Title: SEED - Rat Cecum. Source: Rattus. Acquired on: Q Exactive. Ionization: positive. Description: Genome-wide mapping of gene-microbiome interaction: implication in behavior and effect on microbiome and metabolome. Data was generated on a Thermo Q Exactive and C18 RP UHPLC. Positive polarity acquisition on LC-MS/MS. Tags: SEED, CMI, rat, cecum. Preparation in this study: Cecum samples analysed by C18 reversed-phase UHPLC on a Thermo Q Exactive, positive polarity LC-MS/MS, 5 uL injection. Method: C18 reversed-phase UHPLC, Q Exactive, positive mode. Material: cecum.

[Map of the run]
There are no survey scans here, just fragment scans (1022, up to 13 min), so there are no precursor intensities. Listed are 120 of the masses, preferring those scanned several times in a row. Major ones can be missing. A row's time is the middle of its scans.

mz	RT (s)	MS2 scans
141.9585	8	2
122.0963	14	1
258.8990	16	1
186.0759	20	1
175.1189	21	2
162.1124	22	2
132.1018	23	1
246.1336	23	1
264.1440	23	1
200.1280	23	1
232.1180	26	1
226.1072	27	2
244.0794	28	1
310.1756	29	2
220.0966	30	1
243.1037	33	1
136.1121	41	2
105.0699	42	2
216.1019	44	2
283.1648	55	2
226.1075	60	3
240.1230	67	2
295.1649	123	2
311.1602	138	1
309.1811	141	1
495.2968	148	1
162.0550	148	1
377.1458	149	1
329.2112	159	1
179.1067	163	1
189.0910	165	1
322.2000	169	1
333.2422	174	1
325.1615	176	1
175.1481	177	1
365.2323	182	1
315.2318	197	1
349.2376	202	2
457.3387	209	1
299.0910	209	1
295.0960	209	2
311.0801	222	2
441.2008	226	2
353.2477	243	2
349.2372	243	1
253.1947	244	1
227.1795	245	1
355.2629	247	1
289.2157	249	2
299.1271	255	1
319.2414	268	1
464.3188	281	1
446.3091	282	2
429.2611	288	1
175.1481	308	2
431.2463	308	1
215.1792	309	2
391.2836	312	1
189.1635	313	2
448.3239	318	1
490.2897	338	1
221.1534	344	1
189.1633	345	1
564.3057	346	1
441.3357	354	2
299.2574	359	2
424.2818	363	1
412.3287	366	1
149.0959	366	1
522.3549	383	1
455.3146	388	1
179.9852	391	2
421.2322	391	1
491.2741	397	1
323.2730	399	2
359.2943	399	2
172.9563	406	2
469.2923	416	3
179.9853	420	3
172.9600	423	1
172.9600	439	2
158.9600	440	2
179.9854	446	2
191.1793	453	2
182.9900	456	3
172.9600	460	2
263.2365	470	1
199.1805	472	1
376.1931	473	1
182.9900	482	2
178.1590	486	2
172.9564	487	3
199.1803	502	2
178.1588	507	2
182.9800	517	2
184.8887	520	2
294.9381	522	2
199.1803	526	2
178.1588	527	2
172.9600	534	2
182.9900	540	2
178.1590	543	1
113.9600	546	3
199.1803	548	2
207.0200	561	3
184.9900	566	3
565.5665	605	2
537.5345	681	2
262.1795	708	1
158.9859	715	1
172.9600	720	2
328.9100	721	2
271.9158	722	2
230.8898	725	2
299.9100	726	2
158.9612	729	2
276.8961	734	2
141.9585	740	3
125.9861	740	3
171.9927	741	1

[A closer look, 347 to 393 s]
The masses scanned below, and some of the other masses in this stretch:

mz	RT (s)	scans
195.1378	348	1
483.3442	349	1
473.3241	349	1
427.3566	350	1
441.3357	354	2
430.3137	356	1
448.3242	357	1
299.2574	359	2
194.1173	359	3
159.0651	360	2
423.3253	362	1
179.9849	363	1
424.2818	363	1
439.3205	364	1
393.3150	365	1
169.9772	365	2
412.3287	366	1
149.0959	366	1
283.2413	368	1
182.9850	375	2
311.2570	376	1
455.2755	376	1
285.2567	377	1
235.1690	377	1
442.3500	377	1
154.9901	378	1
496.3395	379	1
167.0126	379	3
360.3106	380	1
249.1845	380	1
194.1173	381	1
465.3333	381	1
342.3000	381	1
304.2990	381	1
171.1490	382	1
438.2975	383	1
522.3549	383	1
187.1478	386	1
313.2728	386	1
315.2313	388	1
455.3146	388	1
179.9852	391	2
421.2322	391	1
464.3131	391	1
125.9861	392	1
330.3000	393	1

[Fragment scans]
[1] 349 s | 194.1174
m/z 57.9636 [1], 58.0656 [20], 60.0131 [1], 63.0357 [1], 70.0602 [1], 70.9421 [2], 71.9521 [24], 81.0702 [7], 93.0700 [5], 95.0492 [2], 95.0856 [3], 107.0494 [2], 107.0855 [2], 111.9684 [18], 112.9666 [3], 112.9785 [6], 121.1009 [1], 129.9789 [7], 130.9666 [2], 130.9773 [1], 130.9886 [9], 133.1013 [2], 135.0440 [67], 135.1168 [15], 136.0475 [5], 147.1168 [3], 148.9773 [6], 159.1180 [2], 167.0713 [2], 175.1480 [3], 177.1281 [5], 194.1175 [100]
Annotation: Likely formula C11H16NO2 ([M]+, ion C11H16NO2+).
Peak formulas, by exact mass: 194.1175 = C11H16NO2+ precursor | 135.1168 = C10H15+ loss of CHNO2 | 135.0440 = C8H7O2+ loss of C3H9N | 95.0856 = C7H11+ loss of C4H5NO2 | 93.0700 = C7H9+ | 81.0702 = C6H9+ | 58.0656 = C3H8N+
Chance of each structure for C11H16NO2 [M]+: (4-carboxyphenyl)methyl-trimethylazanium, C[N+](C)(C)Cc1ccc(C(=O)O)cc1 (0.48) | (3-carboxyphenyl)methyl-trimethylazanium, C[N+](C)(C)Cc1cccc(C(=O)O)c1 (0.03) | none of these (0.49)

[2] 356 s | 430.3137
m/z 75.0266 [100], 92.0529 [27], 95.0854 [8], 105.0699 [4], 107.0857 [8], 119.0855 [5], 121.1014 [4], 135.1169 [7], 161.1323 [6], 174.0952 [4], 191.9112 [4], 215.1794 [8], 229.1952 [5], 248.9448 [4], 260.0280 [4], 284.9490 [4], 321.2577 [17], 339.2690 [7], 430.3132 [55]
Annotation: Likely formula C27H47NO3S ([M+H-2H2O]+, ion C27H44NOS+). A better scan would help confirm this.
Peak formulas, by exact mass: 430.3132 = C27H44NOS+ precursor | 339.2690 = C24H35O+ loss of C3H9NS | 321.2577 = C24H33+ | 229.1952 = C17H25+ | 215.1794 = C16H23+ | 161.1323 = C12H17+ | 135.1169 = C10H15+ | 121.1014 = C9H13+ | 119.0855 = C9H11+ | 107.0857 = C8H11+ | 95.0854 = C7H11+ | 92.0529 = C3H10NS+ | 75.0266 = C3H7S+
Chance of each structure for C27H47NO3S [M+H-2H2O]+: CSCCNC(=O)CCC(C)C1CCC2C3C(O)CC4CC(O)CCC4(C)C3CCC12C (0.17) | CSCCNC(=O)CCC(C)C1CCC2C3CC(O)C4CC(O)CCC4(C)C3CCC12C (in silico) (0.08) | CSCCNC(=O)CCC(C)C1CCC2C3CCC4CC(O)CCC4(C)C3CC(O)C12C (0.03) | none of these (0.72)

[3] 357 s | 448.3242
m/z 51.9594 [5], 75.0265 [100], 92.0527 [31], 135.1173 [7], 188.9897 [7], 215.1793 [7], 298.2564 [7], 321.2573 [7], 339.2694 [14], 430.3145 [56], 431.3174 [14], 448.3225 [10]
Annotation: Elutes with scan 2, and together they fit one molecule, C27H47NO3S, as [M+H-2H2O]+ there and [M+H-H2O]+ here. So this ion is probably C27H46NO2S+.
Peak formulas, by exact mass: 448.3225 = C27H46NO2S+ precursor | 430.3145 = C27H44NOS+ loss of H2O | 339.2694 = C24H35O+ | 321.2573 = C24H33+ | 298.2564 = C18H36NS+ | 215.1793 = C16H23+ | 135.1173 = C10H15+ | 92.0527 = C3H10NS+ | 75.0265 = C3H7S+
Chance of each structure for C27H47NO3S [M+H-H2O]+: CSCCNC(=O)CCC(C)C1CCC2C3C(O)CC4CC(O)CCC4(C)C3CCC12C (0.41) | CSCCNC(=O)CCC(C)C1CCC2C3CCC4CC(O)CCC4(C)C3CC(O)C12C (0.05) | none of these (0.54)

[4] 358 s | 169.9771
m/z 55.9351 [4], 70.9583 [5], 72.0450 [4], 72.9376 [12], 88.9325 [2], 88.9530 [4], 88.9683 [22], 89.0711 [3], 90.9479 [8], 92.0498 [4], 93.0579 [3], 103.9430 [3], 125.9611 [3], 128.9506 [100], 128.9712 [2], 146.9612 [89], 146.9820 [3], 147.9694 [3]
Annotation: Likely inorganic or metal-containing ion.

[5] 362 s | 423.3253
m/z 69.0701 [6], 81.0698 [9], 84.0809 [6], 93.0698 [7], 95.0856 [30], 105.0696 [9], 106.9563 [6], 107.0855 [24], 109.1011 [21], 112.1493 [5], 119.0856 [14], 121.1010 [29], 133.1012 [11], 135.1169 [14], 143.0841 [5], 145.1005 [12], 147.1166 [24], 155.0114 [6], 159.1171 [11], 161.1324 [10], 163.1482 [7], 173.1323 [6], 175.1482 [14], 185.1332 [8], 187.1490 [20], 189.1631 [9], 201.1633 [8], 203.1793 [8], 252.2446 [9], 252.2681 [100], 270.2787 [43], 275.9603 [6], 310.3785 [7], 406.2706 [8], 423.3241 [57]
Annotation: The ion is C29H43O2+. A better scan would help confirm this.
Peak formulas, by exact mass: 423.3241 = C29H43O2+ precursor | 203.1793 = C15H23+ | 201.1633 = C15H21+ | 189.1631 = C14H21+ | 187.1490 = C14H19+ | 185.1332 = C14H17+ | 175.1482 = C13H19+ | 173.1323 = C13H17+ | 163.1482 = C12H19+ | 161.1324 = C12H17+ | 159.1171 = C12H15+ | 147.1166 = C11H15+ | 145.1005 = C11H13+ | 135.1169 = C10H15+ | 133.1012 = C10H13+ | 121.1010 = C9H13+ | 119.0856 = C9H11+ | 109.1011 = C8H13+ | 107.0855 = C8H11+ | 105.0696 = C8H9+ | 95.0856 = C7H11+ | 93.0698 = C7H9+ | 81.0698 = C6H9+ | 69.0701 = C5H9+

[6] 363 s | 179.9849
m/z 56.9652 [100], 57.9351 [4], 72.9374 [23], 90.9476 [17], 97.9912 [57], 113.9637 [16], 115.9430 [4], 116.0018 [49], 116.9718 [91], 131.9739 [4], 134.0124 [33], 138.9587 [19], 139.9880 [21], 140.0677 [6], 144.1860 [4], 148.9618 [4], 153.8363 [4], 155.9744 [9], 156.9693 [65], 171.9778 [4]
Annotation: Likely inorganic or metal-containing ion.

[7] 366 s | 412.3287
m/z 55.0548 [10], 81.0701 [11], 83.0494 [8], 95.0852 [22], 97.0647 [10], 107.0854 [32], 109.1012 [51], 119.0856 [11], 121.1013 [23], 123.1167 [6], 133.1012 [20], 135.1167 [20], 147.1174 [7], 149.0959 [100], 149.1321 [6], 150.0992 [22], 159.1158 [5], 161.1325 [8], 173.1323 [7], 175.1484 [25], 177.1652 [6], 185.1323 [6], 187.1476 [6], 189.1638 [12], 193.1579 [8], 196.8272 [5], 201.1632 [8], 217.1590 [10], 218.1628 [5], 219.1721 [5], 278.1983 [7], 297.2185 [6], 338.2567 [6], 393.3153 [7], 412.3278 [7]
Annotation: The ion is C28H43O2+. What was isolated is the M+1 isotope of that ion.

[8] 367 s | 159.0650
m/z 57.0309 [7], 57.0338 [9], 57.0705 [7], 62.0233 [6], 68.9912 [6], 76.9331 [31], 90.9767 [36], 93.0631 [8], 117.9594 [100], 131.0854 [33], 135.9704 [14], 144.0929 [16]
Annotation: Likely inorganic or metal-containing ion. A better scan would help confirm this.

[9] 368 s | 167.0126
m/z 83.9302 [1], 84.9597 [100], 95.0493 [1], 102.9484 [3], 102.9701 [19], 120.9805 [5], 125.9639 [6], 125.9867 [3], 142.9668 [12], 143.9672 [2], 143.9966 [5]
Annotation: Likely inorganic or metal-containing ion.

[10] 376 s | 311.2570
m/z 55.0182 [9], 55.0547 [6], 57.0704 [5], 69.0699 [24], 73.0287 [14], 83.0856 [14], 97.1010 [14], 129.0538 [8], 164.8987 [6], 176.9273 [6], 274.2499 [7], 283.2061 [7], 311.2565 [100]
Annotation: A weak lead: MG 16:1, C19H36O4, [M+H-H2O]+.
Peak formulas, by exact mass: 311.2565 = C19H35O3+ precursor | 129.0538 = C6H9O3+ | 97.1010 = C7H13+ | 83.0856 = C6H11+ | 73.0287 = C3H5O2+ | 69.0699 = C5H9+ | 57.0704 = C4H9+ | 55.0547 = C4H7+ | 55.0182 = C3H3O+

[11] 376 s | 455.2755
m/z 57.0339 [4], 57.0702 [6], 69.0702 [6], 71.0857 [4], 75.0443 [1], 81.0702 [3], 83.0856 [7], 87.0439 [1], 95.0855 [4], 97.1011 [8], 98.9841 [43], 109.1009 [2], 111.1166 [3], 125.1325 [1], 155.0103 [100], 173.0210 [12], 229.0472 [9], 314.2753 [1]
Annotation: A weak lead: LPG O-15:1, C21H43O8P, [M+H]+.
Peak formulas, by exact mass: 229.0472 = C6H14O7P+ | 173.0210 = C3H10O6P+ | 155.0103 = C3H8O5P+ | 98.9841 = H4O4P+ | 97.1011 = C7H13+ | 95.0855 = C7H11+ | 83.0856 = C6H11+ | 69.0702 = C5H9+ | 57.0702 = C4H9+ | 57.0339 = C3H5O+

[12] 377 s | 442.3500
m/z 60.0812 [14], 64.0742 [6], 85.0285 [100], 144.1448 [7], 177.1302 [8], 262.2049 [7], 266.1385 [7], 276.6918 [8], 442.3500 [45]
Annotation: Small ions: 85.0285 C4H5O2+, 60.0812 C3H10N+.

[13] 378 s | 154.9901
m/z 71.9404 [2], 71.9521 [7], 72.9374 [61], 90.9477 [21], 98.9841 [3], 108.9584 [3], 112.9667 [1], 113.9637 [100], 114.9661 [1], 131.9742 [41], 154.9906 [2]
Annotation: Likely inorganic or metal-containing ion.

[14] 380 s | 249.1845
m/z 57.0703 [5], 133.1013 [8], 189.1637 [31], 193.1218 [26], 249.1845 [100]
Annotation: Likely formula C16H24O2 ([M+H]+, ion C16H25O2+).
Peak formulas, by exact mass: 249.1845 = C16H25O2+ precursor | 193.1218 = C12H17O2+ loss of C4H8 | 189.1637 = C14H21+ loss of C2H4O2 | 133.1013 = C10H13+ | 57.0703 = C4H9+

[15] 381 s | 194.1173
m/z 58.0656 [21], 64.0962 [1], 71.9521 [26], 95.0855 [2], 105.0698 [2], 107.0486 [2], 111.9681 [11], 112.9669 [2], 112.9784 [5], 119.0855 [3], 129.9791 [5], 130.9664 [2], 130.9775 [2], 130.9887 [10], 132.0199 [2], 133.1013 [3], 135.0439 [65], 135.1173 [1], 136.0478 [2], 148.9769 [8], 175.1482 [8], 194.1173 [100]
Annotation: Likely formula C11H16NO2 ([M]+, ion C11H16NO2+).
Peak formulas, by exact mass: 194.1173 = C11H16NO2+ precursor | 135.0439 = C8H7O2+ loss of C3H9N | 133.1013 = C10H13+ loss of CH3NO2 | 119.0855 = C9H11+ loss of C2H5NO2 | 58.0656 = C3H8N+
Chance of each structure for C11H16NO2 [M]+: (4-carboxyphenyl)methyl-trimethylazanium, C[N+](C)(C)Cc1ccc(C(=O)O)cc1 (0.48) | (3-carboxyphenyl)methyl-trimethylazanium, C[N+](C)(C)Cc1cccc(C(=O)O)c1 (0.03) | none of these (0.49)

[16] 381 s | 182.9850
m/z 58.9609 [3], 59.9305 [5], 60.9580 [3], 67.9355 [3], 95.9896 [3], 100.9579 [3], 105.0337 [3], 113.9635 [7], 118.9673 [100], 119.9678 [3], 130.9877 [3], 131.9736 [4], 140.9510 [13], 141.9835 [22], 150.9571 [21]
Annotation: Likely inorganic or metal-containing ion.

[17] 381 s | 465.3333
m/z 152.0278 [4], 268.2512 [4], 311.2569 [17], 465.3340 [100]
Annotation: Likely formula C29H46O3 ([M+Na]+, ion C29H46NaO3+). Another ion of the same compound would help confirm this.
Peak formulas, by exact mass: 465.3340 = C29H46NaO3+ precursor | 311.2569 = C19H35O3+

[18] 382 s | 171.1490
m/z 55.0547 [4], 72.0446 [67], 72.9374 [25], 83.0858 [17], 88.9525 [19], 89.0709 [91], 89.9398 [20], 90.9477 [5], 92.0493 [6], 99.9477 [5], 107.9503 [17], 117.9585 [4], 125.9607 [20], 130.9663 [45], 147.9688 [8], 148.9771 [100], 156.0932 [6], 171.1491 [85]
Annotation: Ion formula probably C9H19N2O+.

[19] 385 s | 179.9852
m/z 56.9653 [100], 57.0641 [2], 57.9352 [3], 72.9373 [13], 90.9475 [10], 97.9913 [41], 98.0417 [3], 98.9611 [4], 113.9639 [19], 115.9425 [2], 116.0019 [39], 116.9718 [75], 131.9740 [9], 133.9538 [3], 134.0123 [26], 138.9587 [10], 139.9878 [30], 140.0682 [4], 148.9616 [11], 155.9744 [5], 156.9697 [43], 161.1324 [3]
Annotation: Likely inorganic or metal-containing ion.

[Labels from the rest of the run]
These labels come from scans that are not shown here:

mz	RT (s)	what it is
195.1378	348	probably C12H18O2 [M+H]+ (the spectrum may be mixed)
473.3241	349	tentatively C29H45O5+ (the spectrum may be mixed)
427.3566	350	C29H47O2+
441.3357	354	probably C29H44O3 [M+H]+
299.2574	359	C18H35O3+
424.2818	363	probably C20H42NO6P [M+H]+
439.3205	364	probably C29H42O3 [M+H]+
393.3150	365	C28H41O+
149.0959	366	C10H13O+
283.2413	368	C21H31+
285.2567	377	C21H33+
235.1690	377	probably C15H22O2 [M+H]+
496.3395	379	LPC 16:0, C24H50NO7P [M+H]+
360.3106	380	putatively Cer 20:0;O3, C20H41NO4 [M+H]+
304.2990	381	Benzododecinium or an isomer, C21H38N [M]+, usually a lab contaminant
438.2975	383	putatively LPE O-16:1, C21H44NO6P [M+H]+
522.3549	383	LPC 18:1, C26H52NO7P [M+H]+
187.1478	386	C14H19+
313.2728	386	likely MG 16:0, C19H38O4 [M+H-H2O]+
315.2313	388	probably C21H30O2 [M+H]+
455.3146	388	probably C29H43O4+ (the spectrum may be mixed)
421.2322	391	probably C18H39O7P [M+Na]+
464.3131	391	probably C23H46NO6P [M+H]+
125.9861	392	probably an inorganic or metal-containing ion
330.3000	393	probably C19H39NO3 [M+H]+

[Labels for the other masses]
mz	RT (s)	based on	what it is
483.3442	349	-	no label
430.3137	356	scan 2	probably C27H47NO3S [M+H-2H2O]+
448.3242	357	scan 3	tentatively C27H46NO2S+
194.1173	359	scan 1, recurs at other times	probably C11H16NO2 [M]+ (perhaps background, or a peak's tail)
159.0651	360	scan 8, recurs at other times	probably an inorganic or metal-containing ion (perhaps background, or a peak's tail)
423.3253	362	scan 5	probably C29H43O2+
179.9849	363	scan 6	probably an inorganic or metal-containing ion
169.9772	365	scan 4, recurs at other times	probably an inorganic or metal-containing ion (perhaps background, or a peak's tail)
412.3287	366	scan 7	perhaps an isotope peak of C28H43O2+
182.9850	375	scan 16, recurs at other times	probably an inorganic or metal-containing ion (perhaps background, or a peak's tail)
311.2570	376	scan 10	tentatively MG 16:1, C19H36O4 [M+H-H2O]+
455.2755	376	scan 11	tentatively LPG O-15:1, C21H43O8P [M+H]+
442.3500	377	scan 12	no label
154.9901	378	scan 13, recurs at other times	probably an inorganic or metal-containing ion (perhaps background, or a peak's tail)
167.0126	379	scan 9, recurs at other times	probably an inorganic or metal-containing ion (perhaps background, or a peak's tail)
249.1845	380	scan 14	probably C16H24O2 [M+H]+
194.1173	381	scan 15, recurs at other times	probably C11H16NO2 [M]+ (perhaps background, or a peak's tail)
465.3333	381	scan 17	probably C29H46O3 [M+Na]+
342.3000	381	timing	probably [M+H-H2O]+ of the molecule that gives 360.3106 (putatively Cer 20:0;O3)
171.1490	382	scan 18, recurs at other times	tentatively C9H19N2O+ (perhaps background, or a peak's tail)
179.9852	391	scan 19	probably an inorganic or metal-containing ion

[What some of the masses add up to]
- At 380 s, 2 masses probably come from one molecule, putatively Cer 20:0;O3 (C20H41NO4): 360.3106 [M+H]+ and 342.3000 [M+H-H2O]+.